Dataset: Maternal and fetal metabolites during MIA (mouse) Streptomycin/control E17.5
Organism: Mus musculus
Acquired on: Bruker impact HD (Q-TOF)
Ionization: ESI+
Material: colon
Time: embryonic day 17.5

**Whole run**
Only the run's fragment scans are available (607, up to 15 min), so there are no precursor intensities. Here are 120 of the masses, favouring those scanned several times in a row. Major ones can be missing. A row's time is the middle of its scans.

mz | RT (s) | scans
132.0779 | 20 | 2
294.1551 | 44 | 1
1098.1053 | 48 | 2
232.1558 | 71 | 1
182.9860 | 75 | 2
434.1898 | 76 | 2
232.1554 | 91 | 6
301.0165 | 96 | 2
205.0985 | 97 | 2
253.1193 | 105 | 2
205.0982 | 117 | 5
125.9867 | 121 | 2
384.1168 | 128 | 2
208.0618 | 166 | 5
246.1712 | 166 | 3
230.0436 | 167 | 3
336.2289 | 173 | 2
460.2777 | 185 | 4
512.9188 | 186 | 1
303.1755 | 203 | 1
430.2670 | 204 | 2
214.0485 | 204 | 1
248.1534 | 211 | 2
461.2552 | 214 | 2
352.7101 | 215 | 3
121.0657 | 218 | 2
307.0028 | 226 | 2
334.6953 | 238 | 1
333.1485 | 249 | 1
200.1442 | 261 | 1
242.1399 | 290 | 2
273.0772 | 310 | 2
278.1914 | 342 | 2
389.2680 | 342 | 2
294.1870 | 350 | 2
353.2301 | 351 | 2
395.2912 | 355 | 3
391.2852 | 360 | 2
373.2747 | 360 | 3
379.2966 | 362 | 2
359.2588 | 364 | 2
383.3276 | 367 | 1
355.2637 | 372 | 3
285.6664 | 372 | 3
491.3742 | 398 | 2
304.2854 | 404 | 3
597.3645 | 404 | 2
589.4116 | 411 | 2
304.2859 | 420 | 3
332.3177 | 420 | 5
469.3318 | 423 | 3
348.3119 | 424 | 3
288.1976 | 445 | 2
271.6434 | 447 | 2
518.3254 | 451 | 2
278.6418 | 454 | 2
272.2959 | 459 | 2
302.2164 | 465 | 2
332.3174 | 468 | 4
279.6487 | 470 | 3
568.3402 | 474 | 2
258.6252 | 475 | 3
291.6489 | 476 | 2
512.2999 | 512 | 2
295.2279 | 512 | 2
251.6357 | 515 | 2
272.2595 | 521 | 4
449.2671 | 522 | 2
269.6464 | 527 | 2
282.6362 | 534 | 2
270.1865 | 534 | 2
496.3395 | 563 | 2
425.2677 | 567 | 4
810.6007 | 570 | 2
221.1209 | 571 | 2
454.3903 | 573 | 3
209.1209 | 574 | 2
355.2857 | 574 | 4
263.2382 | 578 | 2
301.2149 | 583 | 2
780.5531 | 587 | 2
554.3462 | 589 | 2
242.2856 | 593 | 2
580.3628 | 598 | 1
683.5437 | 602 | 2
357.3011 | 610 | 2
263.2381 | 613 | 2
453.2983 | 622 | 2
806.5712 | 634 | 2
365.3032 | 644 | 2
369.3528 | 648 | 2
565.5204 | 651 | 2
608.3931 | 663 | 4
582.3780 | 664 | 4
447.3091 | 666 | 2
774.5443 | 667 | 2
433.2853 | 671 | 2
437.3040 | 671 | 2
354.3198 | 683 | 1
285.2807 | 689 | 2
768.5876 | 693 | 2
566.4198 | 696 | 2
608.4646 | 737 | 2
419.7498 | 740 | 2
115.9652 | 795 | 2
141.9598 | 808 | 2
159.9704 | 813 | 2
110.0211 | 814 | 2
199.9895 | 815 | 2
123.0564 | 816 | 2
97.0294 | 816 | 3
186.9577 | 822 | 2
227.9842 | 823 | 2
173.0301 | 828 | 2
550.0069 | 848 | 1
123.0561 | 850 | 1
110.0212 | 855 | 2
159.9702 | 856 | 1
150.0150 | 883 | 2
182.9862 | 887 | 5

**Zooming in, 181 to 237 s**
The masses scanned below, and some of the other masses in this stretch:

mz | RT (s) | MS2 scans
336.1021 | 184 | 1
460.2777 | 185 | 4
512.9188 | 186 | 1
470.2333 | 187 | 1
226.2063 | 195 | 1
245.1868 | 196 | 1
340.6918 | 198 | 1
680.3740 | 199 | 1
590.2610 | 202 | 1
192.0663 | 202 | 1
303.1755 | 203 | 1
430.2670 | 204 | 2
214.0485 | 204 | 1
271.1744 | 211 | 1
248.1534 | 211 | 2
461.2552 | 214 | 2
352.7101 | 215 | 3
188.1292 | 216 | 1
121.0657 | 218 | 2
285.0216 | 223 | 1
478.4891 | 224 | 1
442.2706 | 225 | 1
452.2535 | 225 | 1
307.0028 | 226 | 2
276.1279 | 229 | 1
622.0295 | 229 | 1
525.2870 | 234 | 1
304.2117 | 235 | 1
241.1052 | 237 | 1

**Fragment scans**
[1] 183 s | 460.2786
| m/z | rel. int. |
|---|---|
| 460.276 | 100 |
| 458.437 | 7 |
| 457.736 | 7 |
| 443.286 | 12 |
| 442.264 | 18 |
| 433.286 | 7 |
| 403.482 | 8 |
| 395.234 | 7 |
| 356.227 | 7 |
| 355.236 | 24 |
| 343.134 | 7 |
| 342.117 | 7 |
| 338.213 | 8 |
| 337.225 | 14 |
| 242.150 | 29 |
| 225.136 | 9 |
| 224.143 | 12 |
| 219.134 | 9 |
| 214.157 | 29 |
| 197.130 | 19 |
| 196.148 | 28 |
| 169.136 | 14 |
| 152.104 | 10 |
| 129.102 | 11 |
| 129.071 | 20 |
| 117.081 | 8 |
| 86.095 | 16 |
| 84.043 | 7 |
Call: Ion C20H38N5O7+, likely [M+H]+ of C20H37N5O7; structure open. A better scan would help confirm this. Confidence 0.91.
Annotated peaks: 129.071 = C10H9+; 129.102 = C6H13N2O+; 152.104 = C4H14N3O3+; 169.136 = C9H17N2O+; 197.130 = C10H17N2O2+; 214.157 = C10H20N3O2+; 242.150 = C11H20N3O3+; 355.236 = C17H31N4O4+; 395.234 = C19H31N4O5+; 460.276 = precursor

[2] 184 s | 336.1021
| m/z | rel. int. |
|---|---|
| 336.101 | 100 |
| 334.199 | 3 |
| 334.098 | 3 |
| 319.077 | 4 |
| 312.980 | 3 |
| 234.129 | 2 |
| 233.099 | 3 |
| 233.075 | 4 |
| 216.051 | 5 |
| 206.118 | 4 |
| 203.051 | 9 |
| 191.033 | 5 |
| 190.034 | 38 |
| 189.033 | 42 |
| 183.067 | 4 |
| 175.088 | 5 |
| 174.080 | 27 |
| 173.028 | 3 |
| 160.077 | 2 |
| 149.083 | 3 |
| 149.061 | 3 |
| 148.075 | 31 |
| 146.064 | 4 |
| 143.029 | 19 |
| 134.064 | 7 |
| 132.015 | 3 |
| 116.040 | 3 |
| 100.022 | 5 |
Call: Ion C15H18N3O4S+, likely [M+H]+ of C15H17N3O4S; structure open. Confidence 0.94.
Possible structures for C15H17N3O4S [M+H]+ (probability): 22% O=C(O)CNC(=O)C1CSC(Cc2c[nH]c3ccc(O)cc23)N1 (in silico); 78% not listed
Annotated peaks: 100.022 = C4H6NS+; 134.064 = C5H12NOS+; 143.029 = C5H7N2OS+; 146.064 = C6H12NOS+; 149.061 = C9H9O2+; 149.083 = C6H13O4+; 160.077 = C10H10NO+; 173.028 = C7H9O3S+; 175.088 = C10H11N2O+; 183.067 = C9H11O4+; 189.033 = C6H9N2O3S+; 190.034 = C10H8NOS+; 203.051 = C7H11N2O3S+; 206.118 = C12H16NO2+; 216.051 = C12H10NOS+; 233.075 = C12H13N2OS+; 319.077 = C15H15N2O4S+ loss of NH3; 336.101 = precursor

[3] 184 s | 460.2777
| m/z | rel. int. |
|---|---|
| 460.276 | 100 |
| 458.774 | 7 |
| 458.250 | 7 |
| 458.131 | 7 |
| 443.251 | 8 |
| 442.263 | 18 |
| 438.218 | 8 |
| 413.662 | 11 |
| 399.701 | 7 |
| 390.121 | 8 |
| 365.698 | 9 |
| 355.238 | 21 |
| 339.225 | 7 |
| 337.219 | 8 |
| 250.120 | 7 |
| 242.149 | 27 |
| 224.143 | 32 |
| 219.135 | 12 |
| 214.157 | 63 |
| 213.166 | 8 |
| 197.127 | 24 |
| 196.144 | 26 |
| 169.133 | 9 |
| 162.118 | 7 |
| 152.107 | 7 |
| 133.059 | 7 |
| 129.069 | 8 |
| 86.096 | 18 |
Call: Ion C20H38N5O7+, likely [M+H]+ of C20H37N5O7; structure open. A better scan would help confirm this. Confidence 0.92.
Annotated peaks: 196.144 = C10H18N3O+; 197.127 = C5H17N4O4+; 213.166 = C16H21+; 214.157 = C10H20N3O2+; 219.135 = C9H19N2O4+; 242.149 = C6H20N5O5+; 250.120 = C12H16N3O3+; 339.225 = C13H31N4O6+; 355.238 = C17H31N4O4+; 443.251 = C20H35N4O7+ loss of NH3; 460.276 = precursor

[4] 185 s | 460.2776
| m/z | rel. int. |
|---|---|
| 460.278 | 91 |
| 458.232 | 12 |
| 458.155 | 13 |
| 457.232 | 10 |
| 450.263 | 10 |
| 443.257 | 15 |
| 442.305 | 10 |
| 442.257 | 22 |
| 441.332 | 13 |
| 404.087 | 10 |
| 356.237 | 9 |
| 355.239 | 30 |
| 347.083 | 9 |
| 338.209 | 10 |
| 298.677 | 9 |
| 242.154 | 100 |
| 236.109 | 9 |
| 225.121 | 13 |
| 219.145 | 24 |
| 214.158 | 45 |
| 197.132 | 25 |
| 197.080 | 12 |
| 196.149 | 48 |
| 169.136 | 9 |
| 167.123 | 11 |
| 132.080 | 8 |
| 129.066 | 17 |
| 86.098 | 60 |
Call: Ion C20H38N5O7+, likely [M+H]+ of C20H37N5O7; structure open. A better scan would help confirm this. Confidence 0.92.
Annotated peaks: 86.098 = C5H12N+; 129.066 = C5H9N2O2+; 169.136 = C9H17N2O+; 197.080 = C5H13N2O6+; 214.158 = C10H20N3O2+; 225.121 = C6H17N4O5+; 236.109 = C16H14NO+; 338.209 = C17H28N3O4+; 355.239 = C17H31N4O4+; 460.278 = precursor

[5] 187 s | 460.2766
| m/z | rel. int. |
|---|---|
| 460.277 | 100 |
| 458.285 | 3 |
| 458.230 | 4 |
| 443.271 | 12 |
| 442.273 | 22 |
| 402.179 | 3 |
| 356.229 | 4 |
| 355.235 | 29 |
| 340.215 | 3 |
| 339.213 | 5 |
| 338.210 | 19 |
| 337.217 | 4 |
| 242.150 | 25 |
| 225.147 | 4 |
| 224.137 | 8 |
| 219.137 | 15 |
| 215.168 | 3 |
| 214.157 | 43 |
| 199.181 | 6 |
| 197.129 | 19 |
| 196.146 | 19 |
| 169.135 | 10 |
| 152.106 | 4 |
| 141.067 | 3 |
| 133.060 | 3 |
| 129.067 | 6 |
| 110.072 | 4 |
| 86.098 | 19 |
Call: Ion C20H38N5O7+, likely [M+H]+ of C20H37N5O7; structure open. Confidence 0.96.
Annotated peaks: 86.098 = C5H12N+; 110.072 = C5H8N3+; 129.067 = C5H9N2O2+; 141.067 = C6H9N2O2+; 169.135 = C9H17N2O+; 196.146 = C10H18N3O+; 197.129 = C10H17N2O2+; 214.157 = C10H20N3O2+; 224.137 = C6H18N5O4+; 225.147 = C8H21N2O5+; 242.150 = C11H20N3O3+; 337.217 = C18H29N2O4+; 338.210 = C17H28N3O4+; 355.235 = C17H31N4O4+; 442.273 = C20H36N5O6+ loss of H2O; 460.277 = precursor

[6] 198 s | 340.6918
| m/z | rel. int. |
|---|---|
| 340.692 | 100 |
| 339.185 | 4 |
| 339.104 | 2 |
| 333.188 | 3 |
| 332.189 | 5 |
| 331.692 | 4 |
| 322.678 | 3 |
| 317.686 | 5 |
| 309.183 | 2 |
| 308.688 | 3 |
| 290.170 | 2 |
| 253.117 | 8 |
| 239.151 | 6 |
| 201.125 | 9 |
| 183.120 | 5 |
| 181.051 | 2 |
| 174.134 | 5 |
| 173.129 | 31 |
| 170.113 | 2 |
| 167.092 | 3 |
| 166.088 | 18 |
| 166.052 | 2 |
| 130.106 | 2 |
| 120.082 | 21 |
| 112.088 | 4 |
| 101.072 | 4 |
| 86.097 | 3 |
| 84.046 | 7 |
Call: By mass alone: 120.082 C8H10N+, 101.072 C4H9N2O+, 86.097 C5H12N+, 84.046 C4H6NO+. Commonly read as 120.082 (phenylalanine immonium), 84.046 (glutamate or glutamine fragment), though other structures fit. No formula scored well. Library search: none.

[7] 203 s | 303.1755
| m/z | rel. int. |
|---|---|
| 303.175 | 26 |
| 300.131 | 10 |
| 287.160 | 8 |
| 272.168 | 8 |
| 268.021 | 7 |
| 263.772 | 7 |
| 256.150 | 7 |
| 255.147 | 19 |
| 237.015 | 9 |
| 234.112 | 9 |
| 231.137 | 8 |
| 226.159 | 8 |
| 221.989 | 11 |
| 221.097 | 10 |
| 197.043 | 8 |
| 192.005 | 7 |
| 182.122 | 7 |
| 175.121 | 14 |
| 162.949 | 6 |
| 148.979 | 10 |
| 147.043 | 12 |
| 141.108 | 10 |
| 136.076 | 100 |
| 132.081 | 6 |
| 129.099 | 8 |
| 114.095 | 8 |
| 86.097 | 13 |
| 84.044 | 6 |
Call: By mass alone: 86.097 C5H12N+. No formula scored well. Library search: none.

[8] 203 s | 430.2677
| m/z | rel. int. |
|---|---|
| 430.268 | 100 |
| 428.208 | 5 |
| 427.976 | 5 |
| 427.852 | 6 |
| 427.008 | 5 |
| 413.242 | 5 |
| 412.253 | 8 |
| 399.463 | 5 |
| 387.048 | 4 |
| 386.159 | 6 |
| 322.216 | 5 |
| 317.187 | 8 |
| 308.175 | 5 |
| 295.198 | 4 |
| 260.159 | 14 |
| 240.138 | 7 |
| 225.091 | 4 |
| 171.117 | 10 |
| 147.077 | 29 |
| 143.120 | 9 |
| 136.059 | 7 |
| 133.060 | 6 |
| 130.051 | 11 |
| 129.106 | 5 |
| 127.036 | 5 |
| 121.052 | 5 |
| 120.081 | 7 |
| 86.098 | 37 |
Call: Losses from the precursor: NH3 to 413.242. By mass alone: 147.077 C5H11N2O3+, 143.120 C7H15N2O+, 130.051 C5H8NO3+, 86.098 C5H12N+. Commonly read as 86.098 (leucine or isoleucine immonium), though other structures fit. Ranked ion formulas (unconfirmed): C22H37N3NaO4+, score 0.10. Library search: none.

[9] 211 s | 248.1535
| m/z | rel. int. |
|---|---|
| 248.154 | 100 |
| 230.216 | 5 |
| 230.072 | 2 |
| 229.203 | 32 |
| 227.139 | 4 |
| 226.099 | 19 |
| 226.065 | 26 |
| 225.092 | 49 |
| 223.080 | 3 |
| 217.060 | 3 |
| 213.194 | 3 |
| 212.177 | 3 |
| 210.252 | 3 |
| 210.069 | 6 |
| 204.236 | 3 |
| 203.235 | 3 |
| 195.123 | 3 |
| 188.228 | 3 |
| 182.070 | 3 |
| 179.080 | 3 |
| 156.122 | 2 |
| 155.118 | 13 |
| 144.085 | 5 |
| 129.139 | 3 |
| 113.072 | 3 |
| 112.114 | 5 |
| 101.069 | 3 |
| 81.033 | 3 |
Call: By mass alone: 129.139 C7H17N2+, 113.072 C5H9N2O+. No formula scored well. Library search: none.

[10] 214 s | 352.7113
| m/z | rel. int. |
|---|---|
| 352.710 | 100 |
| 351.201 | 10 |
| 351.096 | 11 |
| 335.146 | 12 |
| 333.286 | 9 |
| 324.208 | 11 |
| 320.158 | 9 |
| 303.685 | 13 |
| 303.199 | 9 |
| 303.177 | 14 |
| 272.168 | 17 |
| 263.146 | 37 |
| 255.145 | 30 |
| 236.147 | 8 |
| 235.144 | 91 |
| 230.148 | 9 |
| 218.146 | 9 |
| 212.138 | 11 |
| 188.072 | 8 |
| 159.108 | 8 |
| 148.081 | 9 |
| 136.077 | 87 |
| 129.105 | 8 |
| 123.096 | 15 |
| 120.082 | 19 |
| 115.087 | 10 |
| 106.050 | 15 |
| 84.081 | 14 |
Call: By mass alone: 120.082 C8H10N+, 115.087 C5H11N2O+, 106.050 C3H8NO3+, 84.081 C5H10N+. Commonly read as 120.082 (phenylalanine immonium), 84.081 (lysine or pipecolate immonium), though other structures fit. No formula scored well. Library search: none.

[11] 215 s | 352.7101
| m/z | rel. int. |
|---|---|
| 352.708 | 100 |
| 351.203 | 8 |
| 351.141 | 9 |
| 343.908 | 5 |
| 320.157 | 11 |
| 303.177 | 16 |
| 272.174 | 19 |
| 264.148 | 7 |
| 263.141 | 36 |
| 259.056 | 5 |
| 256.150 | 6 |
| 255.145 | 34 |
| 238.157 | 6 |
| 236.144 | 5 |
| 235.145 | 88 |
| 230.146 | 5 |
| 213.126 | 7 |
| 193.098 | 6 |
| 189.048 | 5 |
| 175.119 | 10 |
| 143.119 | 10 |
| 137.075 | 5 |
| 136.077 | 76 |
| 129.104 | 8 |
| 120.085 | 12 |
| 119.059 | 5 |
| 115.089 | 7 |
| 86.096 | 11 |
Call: By mass alone: 136.077 C8H10NO+, 86.096 C5H12N+. Commonly read as 136.077 (tyrosine immonium), though other structures fit. No formula scored well. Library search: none.

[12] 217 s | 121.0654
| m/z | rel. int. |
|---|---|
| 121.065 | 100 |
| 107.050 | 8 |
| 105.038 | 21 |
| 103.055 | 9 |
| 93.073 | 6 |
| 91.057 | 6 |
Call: The ion is C8H9O+.

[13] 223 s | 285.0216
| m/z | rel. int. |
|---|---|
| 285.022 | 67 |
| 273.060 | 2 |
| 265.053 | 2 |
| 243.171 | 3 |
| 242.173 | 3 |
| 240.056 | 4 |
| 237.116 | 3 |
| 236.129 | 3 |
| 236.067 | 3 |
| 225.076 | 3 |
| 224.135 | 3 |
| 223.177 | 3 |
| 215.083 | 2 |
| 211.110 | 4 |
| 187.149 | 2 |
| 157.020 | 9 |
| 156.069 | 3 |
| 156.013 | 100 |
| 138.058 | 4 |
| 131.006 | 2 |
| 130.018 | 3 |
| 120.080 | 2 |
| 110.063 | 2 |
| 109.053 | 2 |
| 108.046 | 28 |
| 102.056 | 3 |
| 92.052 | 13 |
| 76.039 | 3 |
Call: [M+H]+ of C10H9ClN4O2S: Sulfachloropyridazine, Nc1ccc(S(=O)(=O)Nc2ccc(Cl)nn2)cc1, or an isomer much like it. Confidence 0.91. Class: Benzene and substituted derivatives.
Possible structures for C10H9ClN4O2S [M+H]+ (probability): 44% Sulfachloropyridazine, Nc1ccc(S(=O)(=O)Nc2ccc(Cl)nn2)cc1; 4% Sulfaclozine, Nc1ccc(S(=O)(=O)Nc2cncc(Cl)n2)cc1; 52% not listed
Annotated peaks: 108.046 = C6H6NO+; 156.013 = C6H6NO2S+; 285.022 = precursor

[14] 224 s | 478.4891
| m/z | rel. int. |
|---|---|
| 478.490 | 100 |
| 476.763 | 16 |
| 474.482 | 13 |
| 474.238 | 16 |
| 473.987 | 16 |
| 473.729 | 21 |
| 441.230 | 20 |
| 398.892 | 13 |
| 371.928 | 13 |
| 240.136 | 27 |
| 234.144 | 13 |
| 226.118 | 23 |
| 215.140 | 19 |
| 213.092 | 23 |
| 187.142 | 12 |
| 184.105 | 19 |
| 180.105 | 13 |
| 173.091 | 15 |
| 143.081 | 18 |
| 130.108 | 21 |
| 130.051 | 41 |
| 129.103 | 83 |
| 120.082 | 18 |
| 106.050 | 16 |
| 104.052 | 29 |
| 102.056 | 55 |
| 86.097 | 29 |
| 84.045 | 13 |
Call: By mass alone: 130.051 C5H8NO3+, 120.082 C8H10N+, 106.050 C3H8NO3+, 102.056 C4H8NO2+, 86.097 C5H12N+, 84.045 C4H6NO+. Commonly read as 120.082 (phenylalanine immonium), 86.097 (leucine or isoleucine immonium), 84.045 (glutamate or glutamine fragment), though other structures fit. No formula scored well. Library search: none.

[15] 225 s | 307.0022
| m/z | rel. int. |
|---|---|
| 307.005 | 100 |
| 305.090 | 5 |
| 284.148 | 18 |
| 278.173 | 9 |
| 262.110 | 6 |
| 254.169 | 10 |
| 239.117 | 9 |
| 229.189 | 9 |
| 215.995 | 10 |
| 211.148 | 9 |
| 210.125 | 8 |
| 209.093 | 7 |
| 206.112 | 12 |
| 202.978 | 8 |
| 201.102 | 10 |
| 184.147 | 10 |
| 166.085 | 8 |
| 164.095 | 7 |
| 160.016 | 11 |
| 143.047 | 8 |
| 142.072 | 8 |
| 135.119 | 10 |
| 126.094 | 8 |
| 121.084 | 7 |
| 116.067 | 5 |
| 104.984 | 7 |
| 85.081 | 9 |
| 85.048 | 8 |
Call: Appears at about the same time as scan 13, and the two masses fit one molecule, C10H9ClN4O2S, as [M+H]+ there and [M+Na]+ here. The ion is then C10H9ClN4NaO2S+.

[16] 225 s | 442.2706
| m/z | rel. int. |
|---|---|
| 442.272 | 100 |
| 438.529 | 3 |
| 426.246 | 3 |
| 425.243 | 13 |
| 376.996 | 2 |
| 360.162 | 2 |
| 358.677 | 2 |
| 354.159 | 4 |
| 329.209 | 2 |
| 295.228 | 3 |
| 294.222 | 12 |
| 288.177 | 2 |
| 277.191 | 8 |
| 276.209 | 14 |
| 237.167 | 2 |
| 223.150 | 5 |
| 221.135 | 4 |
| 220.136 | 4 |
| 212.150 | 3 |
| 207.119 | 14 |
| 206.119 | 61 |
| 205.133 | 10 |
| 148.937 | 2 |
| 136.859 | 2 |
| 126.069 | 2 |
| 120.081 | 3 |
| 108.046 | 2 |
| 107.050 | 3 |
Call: Ion C25H36N3O4+, likely [M+H]+ of C25H35N3O4; structure open. Confidence 0.84. Class: Phenols.
Possible structures for C25H35N3O4 [M+H]+ (probability): 11% NCCCCN(CCCNC(=O)CCc1ccc(O)cc1)C(=O)CCc1ccc(O)cc1 (in silico); 5% O=C(CCc1ccc(O)cc1)NCCCCNCCCNC(=O)CCc1ccc(O)cc1 (in silico); 84% not listed
Annotated peaks: 107.050 = C7H7O+; 120.081 = C8H10N+; 206.119 = C12H16NO2+; 220.136 = C13H18NO2+; 221.135 = C17H17+; 223.150 = C17H19+; 276.209 = C16H26N3O+; 277.191 = C16H25N2O2+; 294.222 = C21H28N+; 425.243 = C25H33N2O4+ loss of NH3; 442.272 = precursor

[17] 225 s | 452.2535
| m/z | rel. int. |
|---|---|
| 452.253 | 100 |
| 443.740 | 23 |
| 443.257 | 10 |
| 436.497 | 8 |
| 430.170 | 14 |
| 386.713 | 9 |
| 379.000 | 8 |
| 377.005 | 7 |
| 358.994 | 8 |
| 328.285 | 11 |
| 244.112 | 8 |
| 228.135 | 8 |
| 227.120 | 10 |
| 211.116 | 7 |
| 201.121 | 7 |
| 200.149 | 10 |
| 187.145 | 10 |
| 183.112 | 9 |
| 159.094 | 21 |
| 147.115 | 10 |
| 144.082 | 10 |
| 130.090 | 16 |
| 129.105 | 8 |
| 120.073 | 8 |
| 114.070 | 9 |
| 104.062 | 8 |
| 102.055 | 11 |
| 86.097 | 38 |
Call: By mass alone: 144.082 C10H10N+, 102.055 C4H8NO2+, 86.097 C5H12N+. Commonly read as 86.097 (leucine or isoleucine immonium), though other structures fit. No formula scored well. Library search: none.

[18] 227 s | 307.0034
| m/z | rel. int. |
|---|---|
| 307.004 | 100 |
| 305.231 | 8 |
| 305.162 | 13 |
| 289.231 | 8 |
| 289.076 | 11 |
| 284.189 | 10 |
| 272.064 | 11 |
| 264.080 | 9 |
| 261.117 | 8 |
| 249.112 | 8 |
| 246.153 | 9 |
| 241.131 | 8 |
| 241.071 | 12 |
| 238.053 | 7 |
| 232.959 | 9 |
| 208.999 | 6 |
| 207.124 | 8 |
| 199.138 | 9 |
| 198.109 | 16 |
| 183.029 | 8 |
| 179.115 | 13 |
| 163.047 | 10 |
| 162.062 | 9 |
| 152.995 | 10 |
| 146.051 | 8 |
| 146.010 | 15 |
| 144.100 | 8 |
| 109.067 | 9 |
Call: Comes out with scan 13, and together they fit one molecule, C10H9ClN4O2S, as [M+H]+ there and [M+Na]+ here. So this ion is probably C10H9ClN4NaO2S+.

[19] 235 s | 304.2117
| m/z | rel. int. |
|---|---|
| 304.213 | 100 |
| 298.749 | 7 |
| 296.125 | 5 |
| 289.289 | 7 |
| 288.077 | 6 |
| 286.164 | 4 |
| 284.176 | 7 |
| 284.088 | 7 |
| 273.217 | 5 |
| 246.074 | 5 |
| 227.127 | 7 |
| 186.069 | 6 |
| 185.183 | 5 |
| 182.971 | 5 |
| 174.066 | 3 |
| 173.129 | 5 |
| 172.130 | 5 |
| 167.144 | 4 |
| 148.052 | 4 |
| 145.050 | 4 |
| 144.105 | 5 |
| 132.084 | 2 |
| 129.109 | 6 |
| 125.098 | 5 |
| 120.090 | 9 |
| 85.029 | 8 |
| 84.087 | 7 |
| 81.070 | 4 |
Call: The ion is C15H30NO5+. A better scan would help confirm this.

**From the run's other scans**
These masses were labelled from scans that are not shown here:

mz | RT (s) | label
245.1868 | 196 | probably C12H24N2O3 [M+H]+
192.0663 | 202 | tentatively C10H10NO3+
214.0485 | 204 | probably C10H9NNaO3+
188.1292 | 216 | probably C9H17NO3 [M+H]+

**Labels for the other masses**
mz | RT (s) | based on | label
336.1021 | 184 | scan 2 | probably C15H17N3O4S [M+H]+
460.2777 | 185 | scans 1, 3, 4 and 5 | probably C20H37N5O7 [M+H]+
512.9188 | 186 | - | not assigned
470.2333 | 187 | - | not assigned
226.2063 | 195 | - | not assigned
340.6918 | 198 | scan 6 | not assigned
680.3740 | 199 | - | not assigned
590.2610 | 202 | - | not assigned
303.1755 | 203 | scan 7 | not assigned
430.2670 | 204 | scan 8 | not assigned
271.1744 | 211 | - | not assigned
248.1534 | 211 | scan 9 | not assigned
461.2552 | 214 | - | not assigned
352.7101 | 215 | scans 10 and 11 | not assigned
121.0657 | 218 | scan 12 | probably C8H9O+
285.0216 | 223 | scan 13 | Sulfachloropyridazine or an isomer, C10H9ClN4O2S [M+H]+, often an added standard
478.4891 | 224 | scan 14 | not assigned
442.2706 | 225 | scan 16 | probably C25H35N3O4 [M+H]+
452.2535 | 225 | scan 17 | not assigned
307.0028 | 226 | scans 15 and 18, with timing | probably [M+Na]+ of the molecule that gives 285.0216 (Sulfachloropyridazine or an isomer), often an added standard
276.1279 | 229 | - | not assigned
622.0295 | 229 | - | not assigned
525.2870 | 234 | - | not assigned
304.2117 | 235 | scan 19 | probably C15H30NO5+
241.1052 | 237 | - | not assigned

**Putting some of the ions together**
- At 223 s, 2 masses probably come from one molecule, Sulfachloropyridazine or an isomer (C10H9ClN4O2S), often an added standard: 285.0216 [M+H]+ and 307.0028 [M+Na]+.